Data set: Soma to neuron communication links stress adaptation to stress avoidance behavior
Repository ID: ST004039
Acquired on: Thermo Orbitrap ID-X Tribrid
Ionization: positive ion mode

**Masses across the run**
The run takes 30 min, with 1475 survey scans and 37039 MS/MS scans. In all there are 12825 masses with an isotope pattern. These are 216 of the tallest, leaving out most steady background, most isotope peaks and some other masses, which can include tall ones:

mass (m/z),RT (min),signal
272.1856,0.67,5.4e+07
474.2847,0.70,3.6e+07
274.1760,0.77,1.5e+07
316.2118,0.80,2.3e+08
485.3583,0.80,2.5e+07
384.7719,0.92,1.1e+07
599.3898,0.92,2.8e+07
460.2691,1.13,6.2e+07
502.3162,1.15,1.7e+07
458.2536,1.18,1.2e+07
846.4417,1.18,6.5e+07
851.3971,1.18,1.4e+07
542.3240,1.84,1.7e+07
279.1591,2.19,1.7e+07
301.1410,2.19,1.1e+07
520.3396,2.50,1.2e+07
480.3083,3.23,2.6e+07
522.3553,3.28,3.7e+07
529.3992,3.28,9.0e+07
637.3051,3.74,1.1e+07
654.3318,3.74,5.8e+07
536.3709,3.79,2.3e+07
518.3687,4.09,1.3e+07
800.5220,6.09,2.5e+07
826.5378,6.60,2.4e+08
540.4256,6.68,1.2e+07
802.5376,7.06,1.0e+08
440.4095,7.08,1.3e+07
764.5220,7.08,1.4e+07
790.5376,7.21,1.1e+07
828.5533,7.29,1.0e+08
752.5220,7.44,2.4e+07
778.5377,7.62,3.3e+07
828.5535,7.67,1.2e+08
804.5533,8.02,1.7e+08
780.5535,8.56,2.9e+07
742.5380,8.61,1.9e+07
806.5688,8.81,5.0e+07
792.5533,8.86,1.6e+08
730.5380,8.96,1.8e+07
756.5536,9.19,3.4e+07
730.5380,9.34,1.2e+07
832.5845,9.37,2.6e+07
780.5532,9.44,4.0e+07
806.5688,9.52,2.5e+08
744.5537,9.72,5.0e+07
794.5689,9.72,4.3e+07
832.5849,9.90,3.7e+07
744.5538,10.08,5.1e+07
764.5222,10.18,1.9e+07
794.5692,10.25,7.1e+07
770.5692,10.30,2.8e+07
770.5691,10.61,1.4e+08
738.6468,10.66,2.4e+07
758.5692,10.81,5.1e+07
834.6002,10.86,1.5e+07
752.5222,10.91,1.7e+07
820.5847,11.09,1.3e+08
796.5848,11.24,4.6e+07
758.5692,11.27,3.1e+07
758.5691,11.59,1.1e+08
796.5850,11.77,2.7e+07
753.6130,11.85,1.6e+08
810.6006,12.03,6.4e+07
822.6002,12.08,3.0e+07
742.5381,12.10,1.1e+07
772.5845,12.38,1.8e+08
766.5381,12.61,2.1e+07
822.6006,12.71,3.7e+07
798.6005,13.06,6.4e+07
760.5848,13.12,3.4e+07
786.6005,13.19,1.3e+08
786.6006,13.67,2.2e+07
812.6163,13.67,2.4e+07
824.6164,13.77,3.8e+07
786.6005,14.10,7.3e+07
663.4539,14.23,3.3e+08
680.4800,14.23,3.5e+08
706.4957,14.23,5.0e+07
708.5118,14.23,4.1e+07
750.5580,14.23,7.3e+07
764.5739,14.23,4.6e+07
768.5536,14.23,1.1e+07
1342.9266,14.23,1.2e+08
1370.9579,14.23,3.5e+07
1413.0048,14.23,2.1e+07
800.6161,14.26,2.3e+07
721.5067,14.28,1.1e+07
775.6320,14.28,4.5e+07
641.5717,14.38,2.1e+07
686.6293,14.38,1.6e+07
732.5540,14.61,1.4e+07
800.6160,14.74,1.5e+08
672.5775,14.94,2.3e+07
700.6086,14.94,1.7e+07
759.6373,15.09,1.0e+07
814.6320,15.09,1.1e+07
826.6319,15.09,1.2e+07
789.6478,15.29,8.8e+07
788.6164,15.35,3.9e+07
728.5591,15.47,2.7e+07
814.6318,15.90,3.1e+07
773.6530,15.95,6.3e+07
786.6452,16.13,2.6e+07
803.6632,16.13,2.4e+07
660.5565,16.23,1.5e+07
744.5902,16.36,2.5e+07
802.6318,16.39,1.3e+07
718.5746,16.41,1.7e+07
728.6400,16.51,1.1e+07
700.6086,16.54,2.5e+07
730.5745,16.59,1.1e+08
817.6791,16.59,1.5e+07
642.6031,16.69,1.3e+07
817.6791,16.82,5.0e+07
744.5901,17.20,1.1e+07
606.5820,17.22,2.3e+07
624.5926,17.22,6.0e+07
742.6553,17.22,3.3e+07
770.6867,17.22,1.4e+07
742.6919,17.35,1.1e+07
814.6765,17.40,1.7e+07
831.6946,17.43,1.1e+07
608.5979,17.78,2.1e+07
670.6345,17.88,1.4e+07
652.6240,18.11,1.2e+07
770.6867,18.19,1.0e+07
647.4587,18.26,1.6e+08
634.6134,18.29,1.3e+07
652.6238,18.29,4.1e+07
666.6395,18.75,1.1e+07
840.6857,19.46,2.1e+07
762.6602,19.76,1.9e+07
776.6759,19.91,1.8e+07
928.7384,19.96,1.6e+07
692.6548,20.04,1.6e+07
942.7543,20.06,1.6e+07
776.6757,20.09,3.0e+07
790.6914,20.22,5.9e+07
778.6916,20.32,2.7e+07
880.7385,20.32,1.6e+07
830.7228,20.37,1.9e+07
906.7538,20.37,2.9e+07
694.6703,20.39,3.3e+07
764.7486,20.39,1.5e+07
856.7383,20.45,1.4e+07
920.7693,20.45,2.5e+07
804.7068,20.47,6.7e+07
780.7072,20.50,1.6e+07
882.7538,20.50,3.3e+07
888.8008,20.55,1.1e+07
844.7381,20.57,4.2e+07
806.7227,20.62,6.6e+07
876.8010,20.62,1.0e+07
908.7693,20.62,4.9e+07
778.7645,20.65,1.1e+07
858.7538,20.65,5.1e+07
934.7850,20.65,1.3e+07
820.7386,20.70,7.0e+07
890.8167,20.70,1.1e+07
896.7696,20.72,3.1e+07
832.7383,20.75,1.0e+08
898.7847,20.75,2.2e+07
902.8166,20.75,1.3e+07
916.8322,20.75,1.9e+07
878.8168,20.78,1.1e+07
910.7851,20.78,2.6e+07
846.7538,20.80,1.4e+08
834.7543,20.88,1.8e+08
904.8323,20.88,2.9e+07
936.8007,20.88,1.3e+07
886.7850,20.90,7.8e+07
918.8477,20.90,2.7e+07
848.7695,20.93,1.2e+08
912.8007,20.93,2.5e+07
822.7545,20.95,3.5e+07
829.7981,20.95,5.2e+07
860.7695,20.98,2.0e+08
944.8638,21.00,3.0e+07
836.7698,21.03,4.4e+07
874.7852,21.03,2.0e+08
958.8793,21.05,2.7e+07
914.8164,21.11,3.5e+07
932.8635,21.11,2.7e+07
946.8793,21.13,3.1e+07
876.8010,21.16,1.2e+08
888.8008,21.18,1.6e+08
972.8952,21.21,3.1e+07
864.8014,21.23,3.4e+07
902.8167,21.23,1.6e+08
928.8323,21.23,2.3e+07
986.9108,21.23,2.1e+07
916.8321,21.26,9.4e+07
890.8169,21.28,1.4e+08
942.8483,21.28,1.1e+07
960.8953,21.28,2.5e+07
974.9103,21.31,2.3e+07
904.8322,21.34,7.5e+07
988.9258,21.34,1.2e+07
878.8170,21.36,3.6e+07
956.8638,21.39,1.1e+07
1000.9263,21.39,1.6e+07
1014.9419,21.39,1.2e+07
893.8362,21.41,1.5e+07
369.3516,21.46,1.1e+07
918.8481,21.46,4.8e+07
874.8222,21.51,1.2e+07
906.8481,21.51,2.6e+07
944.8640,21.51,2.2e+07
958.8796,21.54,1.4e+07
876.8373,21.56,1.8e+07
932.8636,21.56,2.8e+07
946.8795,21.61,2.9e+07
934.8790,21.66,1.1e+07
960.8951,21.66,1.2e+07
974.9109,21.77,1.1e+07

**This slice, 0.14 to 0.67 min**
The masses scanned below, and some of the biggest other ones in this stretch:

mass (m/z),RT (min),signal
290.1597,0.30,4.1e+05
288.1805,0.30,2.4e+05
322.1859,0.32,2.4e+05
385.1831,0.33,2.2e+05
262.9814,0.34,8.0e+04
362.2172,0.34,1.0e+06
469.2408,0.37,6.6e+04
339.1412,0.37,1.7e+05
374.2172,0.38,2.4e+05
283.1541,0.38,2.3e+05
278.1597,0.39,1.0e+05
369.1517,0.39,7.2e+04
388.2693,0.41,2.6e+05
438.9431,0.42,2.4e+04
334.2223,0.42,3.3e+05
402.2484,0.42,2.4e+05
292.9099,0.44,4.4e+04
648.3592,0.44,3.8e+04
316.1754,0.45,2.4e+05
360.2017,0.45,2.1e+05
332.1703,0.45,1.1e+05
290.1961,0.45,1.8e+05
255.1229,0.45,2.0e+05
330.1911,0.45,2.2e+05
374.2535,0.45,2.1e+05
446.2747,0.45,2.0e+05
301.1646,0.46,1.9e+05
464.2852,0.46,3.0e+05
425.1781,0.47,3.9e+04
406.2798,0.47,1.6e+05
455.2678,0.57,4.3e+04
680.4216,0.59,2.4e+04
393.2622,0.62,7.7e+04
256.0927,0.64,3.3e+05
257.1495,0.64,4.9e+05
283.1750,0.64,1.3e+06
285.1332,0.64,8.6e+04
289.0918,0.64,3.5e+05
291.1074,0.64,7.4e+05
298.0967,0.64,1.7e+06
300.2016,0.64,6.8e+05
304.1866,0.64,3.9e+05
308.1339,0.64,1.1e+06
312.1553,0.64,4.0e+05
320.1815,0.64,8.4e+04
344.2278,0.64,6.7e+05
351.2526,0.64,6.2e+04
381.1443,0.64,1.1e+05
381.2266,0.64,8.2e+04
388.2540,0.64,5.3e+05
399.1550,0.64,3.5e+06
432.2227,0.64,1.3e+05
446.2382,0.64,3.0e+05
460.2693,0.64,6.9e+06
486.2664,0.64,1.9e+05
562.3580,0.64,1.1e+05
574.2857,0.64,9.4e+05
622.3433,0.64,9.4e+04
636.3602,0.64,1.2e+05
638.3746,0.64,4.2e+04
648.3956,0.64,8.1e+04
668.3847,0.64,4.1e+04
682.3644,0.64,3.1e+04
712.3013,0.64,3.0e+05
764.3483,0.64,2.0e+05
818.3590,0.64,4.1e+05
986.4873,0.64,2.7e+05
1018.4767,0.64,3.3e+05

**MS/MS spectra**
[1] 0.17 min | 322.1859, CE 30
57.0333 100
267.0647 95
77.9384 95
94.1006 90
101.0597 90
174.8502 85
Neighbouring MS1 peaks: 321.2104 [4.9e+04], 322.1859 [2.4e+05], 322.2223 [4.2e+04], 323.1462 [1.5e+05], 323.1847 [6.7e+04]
Ion formula probably C14H28NO7+. This scan alone may not settle the call. Much of the strong signal is not assigned to this ion.

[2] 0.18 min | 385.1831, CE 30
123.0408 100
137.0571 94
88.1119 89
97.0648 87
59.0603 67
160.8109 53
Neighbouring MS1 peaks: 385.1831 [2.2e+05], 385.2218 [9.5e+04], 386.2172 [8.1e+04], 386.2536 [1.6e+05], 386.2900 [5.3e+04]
Likely formula C17H30O8 ([M+Na]+, ion C17H30NaO8+). This ion alone may not settle the call. Confidence 0.88.
Peak assignments:
- 97.0648 C6H9O+
- 123.0408 C5H8NaO2+
- 137.0571 C6H10NaO2+

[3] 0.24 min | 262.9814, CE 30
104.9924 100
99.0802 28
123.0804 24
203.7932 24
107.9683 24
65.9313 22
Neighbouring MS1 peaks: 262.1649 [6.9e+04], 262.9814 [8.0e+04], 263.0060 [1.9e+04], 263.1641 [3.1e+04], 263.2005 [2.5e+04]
No formula scored well. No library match. The spectrum may be mixed.

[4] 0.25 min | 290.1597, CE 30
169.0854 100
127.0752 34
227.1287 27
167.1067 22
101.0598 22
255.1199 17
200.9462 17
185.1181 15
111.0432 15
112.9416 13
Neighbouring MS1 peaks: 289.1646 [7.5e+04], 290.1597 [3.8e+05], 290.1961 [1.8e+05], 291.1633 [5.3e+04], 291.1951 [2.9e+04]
Likely formula C13H20O6 ([M+NH4]+, ion C13H24NO6+). Confidence 0.83.
Peak assignments:
- 101.0598 C5H9O2+
- 111.0432 C6H7O2+
- 127.0752 C7H11O2+
- 167.1067 C10H15O2+
- 169.0854 C9H13O3+

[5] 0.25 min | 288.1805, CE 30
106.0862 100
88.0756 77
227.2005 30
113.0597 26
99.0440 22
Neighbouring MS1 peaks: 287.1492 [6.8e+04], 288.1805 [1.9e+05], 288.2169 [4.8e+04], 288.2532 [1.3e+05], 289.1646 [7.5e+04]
Composition C14H26NO5+; not identified further. This scan alone may not settle the call. Confidence 0.95. The spectrum may be mixed.
Peak assignments:
- 88.0756 C4H10NO+
- 99.0440 C5H7O2+
- 106.0862 C4H12NO2+
- 113.0597 C6H9O2+

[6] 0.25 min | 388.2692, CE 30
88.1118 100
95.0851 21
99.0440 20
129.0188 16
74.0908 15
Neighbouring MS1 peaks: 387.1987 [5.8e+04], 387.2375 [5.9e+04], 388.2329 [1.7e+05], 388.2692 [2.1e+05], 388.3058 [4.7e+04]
Ion formula probably C20H38NO6+. This scan alone may not settle the call. Confidence 0.82. The spectrum may be mixed.
Peak assignments:
- 88.1118 C5H14N+
- 95.0851 C7H11+
- 99.0440 C5H7O2+
- 129.0188 C5H5O4+
Ranked candidates for C20H34O6 [M+NH4]+:
- TXB2, CCCCCC(O)C=CC1OC(O)CC(O)C1CC=CCCCC(=O)O: 0.10
- other: 0.90

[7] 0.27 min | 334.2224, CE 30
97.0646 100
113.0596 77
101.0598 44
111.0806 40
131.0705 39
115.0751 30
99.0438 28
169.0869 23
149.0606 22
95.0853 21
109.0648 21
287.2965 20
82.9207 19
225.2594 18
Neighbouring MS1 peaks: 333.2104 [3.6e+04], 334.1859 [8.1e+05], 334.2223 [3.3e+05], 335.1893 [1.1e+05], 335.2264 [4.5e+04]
Likely formula C16H28O6 ([M+NH4]+, ion C16H32NO6+). Confidence 0.75. The spectrum may be mixed.
Peak assignments:
- 95.0853 C7H11+
- 97.0646 C6H9O+
- 99.0438 C5H7O2+
- 101.0598 C5H9O2+
- 109.0648 C7H9O+
- 111.0806 C7H11O+
- 113.0596 C6H9O2+
- 115.0751 C6H11O2+
- 131.0705 C6H11O3+

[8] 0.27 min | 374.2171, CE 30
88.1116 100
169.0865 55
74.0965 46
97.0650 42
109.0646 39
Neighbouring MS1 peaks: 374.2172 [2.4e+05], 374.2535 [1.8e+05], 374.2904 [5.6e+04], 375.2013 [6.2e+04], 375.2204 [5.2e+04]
Composition C18H32NO7+; not identified further. This scan alone may not settle the call. Confidence 0.91. The spectrum may be mixed.
Peak assignments:
- 97.0650 C6H9O+
- 109.0646 C7H9O+
- 169.0865 C9H13O3+

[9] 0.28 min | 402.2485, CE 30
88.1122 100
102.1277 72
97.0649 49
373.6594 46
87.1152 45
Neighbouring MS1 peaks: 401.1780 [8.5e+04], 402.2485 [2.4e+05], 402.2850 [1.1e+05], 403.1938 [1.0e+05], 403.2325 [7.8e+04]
Ion formula probably C20H36NO7+. This ion alone may not settle the call. Confidence 0.82.
Peak assignments:
- 88.1122 C5H14N+
- 97.0649 C6H9O+
- 102.1277 C6H16N+

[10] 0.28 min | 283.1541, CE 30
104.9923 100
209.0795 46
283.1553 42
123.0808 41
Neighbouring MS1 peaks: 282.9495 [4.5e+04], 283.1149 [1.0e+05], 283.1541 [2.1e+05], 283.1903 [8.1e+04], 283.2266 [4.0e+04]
Ion formula probably C15H23O5+. This ion alone may not settle the call. The spectrum may be mixed.

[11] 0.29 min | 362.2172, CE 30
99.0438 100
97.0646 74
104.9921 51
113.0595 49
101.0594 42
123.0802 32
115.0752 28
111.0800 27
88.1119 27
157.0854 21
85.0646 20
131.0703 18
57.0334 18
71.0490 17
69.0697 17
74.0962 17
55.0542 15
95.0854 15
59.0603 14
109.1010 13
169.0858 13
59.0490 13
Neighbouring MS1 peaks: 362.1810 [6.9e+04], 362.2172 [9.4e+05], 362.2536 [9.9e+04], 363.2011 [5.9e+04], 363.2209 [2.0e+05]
Ion formula probably C17H32NO7+. Confidence 0.59.
Peak assignments:
- 55.0542 C4H7+
- 57.0334 C3H5O+
- 59.0490 C3H7O+
- 69.0697 C5H9+
- 71.0490 C4H7O+
- 85.0646 C5H9O+
- 95.0854 C7H11+
- 97.0646 C6H9O+
- 99.0438 C5H7O2+
- 101.0594 C5H9O2+
- 109.1010 C8H13+
- 111.0800 C7H11O+
- 113.0595 C6H9O2+
- 115.0752 C6H11O2+
- 123.0802 C8H11O+
- 131.0703 C6H11O3+
- 157.0854 C8H13O3+
- 169.0858 C9H13O3+

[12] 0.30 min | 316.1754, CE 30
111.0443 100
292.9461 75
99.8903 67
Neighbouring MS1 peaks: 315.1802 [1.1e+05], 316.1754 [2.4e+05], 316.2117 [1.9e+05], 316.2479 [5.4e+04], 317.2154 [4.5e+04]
Ion formula probably C15H26NO6+. The spectrum may be mixed.

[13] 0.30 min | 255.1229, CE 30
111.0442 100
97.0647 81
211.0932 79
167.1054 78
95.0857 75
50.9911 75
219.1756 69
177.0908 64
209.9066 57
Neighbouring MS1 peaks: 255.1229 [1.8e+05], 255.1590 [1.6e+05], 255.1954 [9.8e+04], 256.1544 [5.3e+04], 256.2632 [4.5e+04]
Ion formula probably C13H19O5+. This scan alone may not settle the call. Confidence 0.90. The spectrum may be mixed.
Peak assignments:
- 95.0857 C7H11+
- 97.0647 C6H9O+
- 111.0442 C6H7O2+
- 167.1054 C10H15O2+
- 177.0908 C11H13O2+
Ranked candidates for C13H18O5 [M+H]+:
- CC(=O)C(CC(=O)O)C1=C(O)CC(C)(C)CC1=O: 0.28
- other: 0.72

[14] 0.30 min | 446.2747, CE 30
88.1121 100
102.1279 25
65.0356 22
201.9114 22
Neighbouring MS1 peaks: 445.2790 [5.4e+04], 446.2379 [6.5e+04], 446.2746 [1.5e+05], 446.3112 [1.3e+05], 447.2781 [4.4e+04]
Ion formula probably C22H40NO8+. This scan alone may not settle the call. Confidence 0.79. The spectrum may be mixed.
Peak assignments:
- 88.1121 C5H14N+
- 102.1279 C6H16N+

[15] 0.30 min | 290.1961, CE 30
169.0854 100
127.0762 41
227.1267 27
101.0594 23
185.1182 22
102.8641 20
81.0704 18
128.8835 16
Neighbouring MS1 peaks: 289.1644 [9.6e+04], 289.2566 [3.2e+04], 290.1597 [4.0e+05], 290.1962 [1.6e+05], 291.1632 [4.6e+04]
Ion formula probably C14H28NO5+. This spectrum alone may not be enough to confirm it. Much of the strong signal is not assigned to this ion. The spectrum may be mixed.

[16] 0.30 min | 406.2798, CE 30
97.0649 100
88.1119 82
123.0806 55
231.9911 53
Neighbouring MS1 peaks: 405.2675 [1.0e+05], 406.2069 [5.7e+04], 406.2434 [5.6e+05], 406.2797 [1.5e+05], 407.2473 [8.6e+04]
Ion formula probably C20H40NO7+. This scan alone may not settle the call. Confidence 0.72. The spectrum may be mixed.
Peak assignments:
- 88.1119 C5H14N+
- 97.0649 C6H9O+
- 123.0806 C8H11O+

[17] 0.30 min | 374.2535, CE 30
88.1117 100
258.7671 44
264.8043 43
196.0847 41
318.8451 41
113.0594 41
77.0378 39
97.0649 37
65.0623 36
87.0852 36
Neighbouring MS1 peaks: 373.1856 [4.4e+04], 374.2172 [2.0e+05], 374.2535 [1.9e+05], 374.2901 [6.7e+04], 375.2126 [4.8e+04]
Ion formula probably C19H36NO6+. This scan alone may not settle the call. Much of the strong signal is not assigned to this ion. The spectrum may be mixed.

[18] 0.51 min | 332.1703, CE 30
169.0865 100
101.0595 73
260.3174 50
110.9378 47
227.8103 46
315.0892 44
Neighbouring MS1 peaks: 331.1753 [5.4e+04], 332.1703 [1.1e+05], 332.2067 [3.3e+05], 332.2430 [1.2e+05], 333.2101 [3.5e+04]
Ion formula probably C15H26NO7+. This scan alone may not settle the call. Much of the strong signal is not assigned to this ion. The spectrum may be mixed.

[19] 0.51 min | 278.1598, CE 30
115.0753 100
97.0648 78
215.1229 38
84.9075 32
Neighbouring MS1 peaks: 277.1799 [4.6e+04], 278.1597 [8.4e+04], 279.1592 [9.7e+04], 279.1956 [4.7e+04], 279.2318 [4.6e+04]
Ion formula probably C12H24NO6+. Confidence 0.54.
Peak assignments:
- 97.0648 C6H9O+
- 115.0753 C6H11O2+

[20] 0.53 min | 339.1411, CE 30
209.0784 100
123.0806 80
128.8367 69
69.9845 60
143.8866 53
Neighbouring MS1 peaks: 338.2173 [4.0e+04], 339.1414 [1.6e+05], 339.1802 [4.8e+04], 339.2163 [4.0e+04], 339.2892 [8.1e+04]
Composition C15H24NaO7+; not identified further. This ion alone may not settle the call. The spectrum may be mixed.

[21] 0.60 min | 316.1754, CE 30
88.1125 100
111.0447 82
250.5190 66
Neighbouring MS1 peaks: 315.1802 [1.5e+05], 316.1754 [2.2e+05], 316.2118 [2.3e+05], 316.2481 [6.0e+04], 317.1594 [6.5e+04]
Ion formula probably C15H26NO6+. Confidence 0.56. The spectrum may be mixed.
Peak assignments:
- 88.1125 C5H14N+
- 111.0447 C6H7O2+

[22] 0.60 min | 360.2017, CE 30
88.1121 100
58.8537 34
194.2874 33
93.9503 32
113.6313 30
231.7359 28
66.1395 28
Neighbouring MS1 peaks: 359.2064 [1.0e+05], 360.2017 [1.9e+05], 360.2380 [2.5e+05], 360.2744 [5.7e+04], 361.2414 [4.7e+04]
Ion formula probably C17H30NO7+. This scan alone may not settle the call. Much of the strong signal is not assigned to this ion. The spectrum may be mixed.

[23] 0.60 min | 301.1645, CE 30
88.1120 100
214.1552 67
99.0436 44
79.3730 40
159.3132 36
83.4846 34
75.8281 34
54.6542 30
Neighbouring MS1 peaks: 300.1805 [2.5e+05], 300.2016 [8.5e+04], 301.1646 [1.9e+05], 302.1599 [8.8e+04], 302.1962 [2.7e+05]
Ion formula probably C15H25O6+. This ion alone may not settle the call. Much of the strong signal is not assigned to this ion.

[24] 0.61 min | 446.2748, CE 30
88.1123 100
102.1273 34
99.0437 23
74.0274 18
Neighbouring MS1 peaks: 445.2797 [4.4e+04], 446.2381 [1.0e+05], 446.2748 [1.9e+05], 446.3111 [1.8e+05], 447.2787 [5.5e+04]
Ion formula probably C22H40NO8+. This scan alone may not settle the call. Confidence 0.86. The spectrum may be mixed.
Peak assignments:
- 88.1123 C5H14N+
- 99.0437 C5H7O2+
- 102.1273 C6H16N+

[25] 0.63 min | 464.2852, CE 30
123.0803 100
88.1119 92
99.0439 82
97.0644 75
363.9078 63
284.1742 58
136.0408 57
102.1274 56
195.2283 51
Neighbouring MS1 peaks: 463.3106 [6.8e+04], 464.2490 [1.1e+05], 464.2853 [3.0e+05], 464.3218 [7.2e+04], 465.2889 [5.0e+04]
Ion formula probably C22H42NO9+. This scan alone may not settle the call. Confidence 0.74.
Peak assignments:
- 97.0644 C6H9O+
- 99.0439 C5H7O2+
- 123.0803 C8H11O+

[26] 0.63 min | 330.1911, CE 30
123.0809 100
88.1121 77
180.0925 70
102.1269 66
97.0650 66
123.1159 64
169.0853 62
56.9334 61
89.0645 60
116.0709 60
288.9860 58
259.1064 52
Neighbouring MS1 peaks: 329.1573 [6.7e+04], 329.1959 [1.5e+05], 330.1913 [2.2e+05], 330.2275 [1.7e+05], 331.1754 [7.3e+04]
Ion formula probably C16H28NO6+. Confidence 0.68. The spectrum may be mixed.
Peak assignments:
- 88.1121 C5H14N+
- 97.0650 C6H9O+
- 102.1269 C6H16N+
- 116.0709 C5H10NO2+
- 123.0809 C8H11O+
- 123.1159 C9H15+
- 169.0853 C9H13O3+
- 180.0925 C14H12+•
Ranked candidates for C16H24O6 [M+NH4]+:
- Mer-f3, COC1C(=O)CCC2(CO2)C1(O)C1(C)OC1CC=C(C)CO: 0.17
- other: 0.83

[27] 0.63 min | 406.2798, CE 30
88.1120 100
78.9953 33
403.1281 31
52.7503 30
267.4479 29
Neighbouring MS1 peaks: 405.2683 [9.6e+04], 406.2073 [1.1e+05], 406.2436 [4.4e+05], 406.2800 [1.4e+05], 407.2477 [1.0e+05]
Ion formula probably C20H40NO7+. This scan alone may not settle the call. Much of the strong signal is not assigned to this ion. The spectrum may be mixed.

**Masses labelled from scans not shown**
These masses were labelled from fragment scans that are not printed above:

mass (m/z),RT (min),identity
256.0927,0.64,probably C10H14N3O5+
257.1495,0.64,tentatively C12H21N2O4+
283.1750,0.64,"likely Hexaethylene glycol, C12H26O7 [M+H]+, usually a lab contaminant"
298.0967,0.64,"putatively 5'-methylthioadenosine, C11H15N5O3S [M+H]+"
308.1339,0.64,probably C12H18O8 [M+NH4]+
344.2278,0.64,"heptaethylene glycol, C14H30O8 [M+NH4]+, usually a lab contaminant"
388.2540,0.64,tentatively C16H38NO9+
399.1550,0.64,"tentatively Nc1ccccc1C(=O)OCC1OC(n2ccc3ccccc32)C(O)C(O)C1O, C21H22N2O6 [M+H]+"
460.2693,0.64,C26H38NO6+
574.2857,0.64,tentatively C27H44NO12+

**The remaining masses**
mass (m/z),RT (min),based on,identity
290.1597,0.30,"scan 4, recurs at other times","probably C13H20O6 [M+NH4]+ (perhaps background, or a peak's tail)"
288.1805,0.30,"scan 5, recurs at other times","probably C14H26NO5+ (the spectrum may be mixed) (perhaps background, or a peak's tail)"
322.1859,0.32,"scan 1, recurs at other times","tentatively C14H28NO7+ (the spectrum may be mixed) (perhaps background, or a peak's tail)"
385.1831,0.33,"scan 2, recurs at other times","probably C17H30O8 [M+Na]+ (perhaps background, or a peak's tail)"
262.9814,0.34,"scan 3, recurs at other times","unassigned (perhaps background, or a peak's tail)"
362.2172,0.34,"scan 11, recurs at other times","tentatively C17H32NO7+ (perhaps background, or a peak's tail)"
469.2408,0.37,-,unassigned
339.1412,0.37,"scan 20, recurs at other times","probably C15H24NaO7+ (the spectrum may be mixed) (perhaps background, or a peak's tail)"
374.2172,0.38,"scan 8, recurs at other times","probably C18H32NO7+ (the spectrum may be mixed) (perhaps background, or a peak's tail)"
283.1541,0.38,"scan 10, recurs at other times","tentatively C15H23O5+ (the spectrum may be mixed) (perhaps background, or a peak's tail)"
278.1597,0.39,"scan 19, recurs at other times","tentatively C12H24NO6+ (perhaps background, or a peak's tail)"
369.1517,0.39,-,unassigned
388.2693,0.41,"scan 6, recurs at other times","tentatively C20H38NO6+ (the spectrum may be mixed) (perhaps background, or a peak's tail)"
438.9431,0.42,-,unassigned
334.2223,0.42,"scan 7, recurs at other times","probably C16H28O6 [M+NH4]+ (the spectrum may be mixed) (perhaps background, or a peak's tail)"
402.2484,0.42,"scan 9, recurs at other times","tentatively C20H36NO7+ (perhaps background, or a peak's tail)"
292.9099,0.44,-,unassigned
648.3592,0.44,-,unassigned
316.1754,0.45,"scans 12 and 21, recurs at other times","tentatively C15H26NO6+ (the spectrum may be mixed) (perhaps background, or a peak's tail)"
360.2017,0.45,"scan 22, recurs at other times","tentatively C17H30NO7+ (the spectrum may be mixed) (perhaps background, or a peak's tail)"
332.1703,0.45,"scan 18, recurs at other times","tentatively C15H26NO7+ (the spectrum may be mixed) (perhaps background, or a peak's tail)"
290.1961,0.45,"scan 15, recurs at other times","tentatively C14H28NO5+ (the spectrum may be mixed) (perhaps background, or a peak's tail)"
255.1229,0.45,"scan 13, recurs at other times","tentatively C13H19O5+ (the spectrum may be mixed) (perhaps background, or a peak's tail)"
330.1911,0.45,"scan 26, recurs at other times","tentatively C16H28NO6+ (the spectrum may be mixed) (perhaps background, or a peak's tail)"
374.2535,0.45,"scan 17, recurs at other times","tentatively C19H36NO6+ (the spectrum may be mixed) (perhaps background, or a peak's tail)"
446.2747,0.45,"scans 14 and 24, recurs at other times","tentatively C22H40NO8+ (the spectrum may be mixed) (perhaps background, or a peak's tail)"
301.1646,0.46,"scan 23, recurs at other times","tentatively C15H25O6+ (the spectrum may be mixed) (perhaps background, or a peak's tail)"
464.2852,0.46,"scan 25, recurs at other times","tentatively C22H42NO9+ (perhaps background, or a peak's tail)"
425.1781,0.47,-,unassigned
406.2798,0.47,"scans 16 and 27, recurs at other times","tentatively C20H40NO7+ (the spectrum may be mixed) (perhaps background, or a peak's tail)"
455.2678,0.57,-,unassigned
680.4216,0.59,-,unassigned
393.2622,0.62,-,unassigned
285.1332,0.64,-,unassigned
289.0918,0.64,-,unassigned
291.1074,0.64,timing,probably [M+H]+ of the molecule that gives 308.1339 (C12H18O8)
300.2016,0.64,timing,"probably [M+NH4]+ of the molecule that gives 283.1750 (likely Hexaethylene glycol), usually a lab contaminant"
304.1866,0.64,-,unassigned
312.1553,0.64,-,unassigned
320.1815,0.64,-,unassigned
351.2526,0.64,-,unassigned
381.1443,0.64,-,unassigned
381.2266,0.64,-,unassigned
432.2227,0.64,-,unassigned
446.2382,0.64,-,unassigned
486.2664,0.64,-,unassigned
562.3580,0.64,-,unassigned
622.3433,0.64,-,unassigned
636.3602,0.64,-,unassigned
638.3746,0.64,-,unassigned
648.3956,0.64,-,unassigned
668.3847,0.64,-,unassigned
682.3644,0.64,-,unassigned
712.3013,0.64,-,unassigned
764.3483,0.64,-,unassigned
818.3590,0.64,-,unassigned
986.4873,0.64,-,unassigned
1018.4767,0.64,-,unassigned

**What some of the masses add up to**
- At 0.64 min, 2 masses probably come from one molecule, likely Hexaethylene glycol (C12H26O7), usually a lab contaminant: 283.1750 [M+H]+ and 300.2016 [M+NH4]+.
- At 0.64 min, 2 masses probably come from one molecule, C12H18O8: 308.1339 [M+NH4]+ and 291.1074 [M+H]+.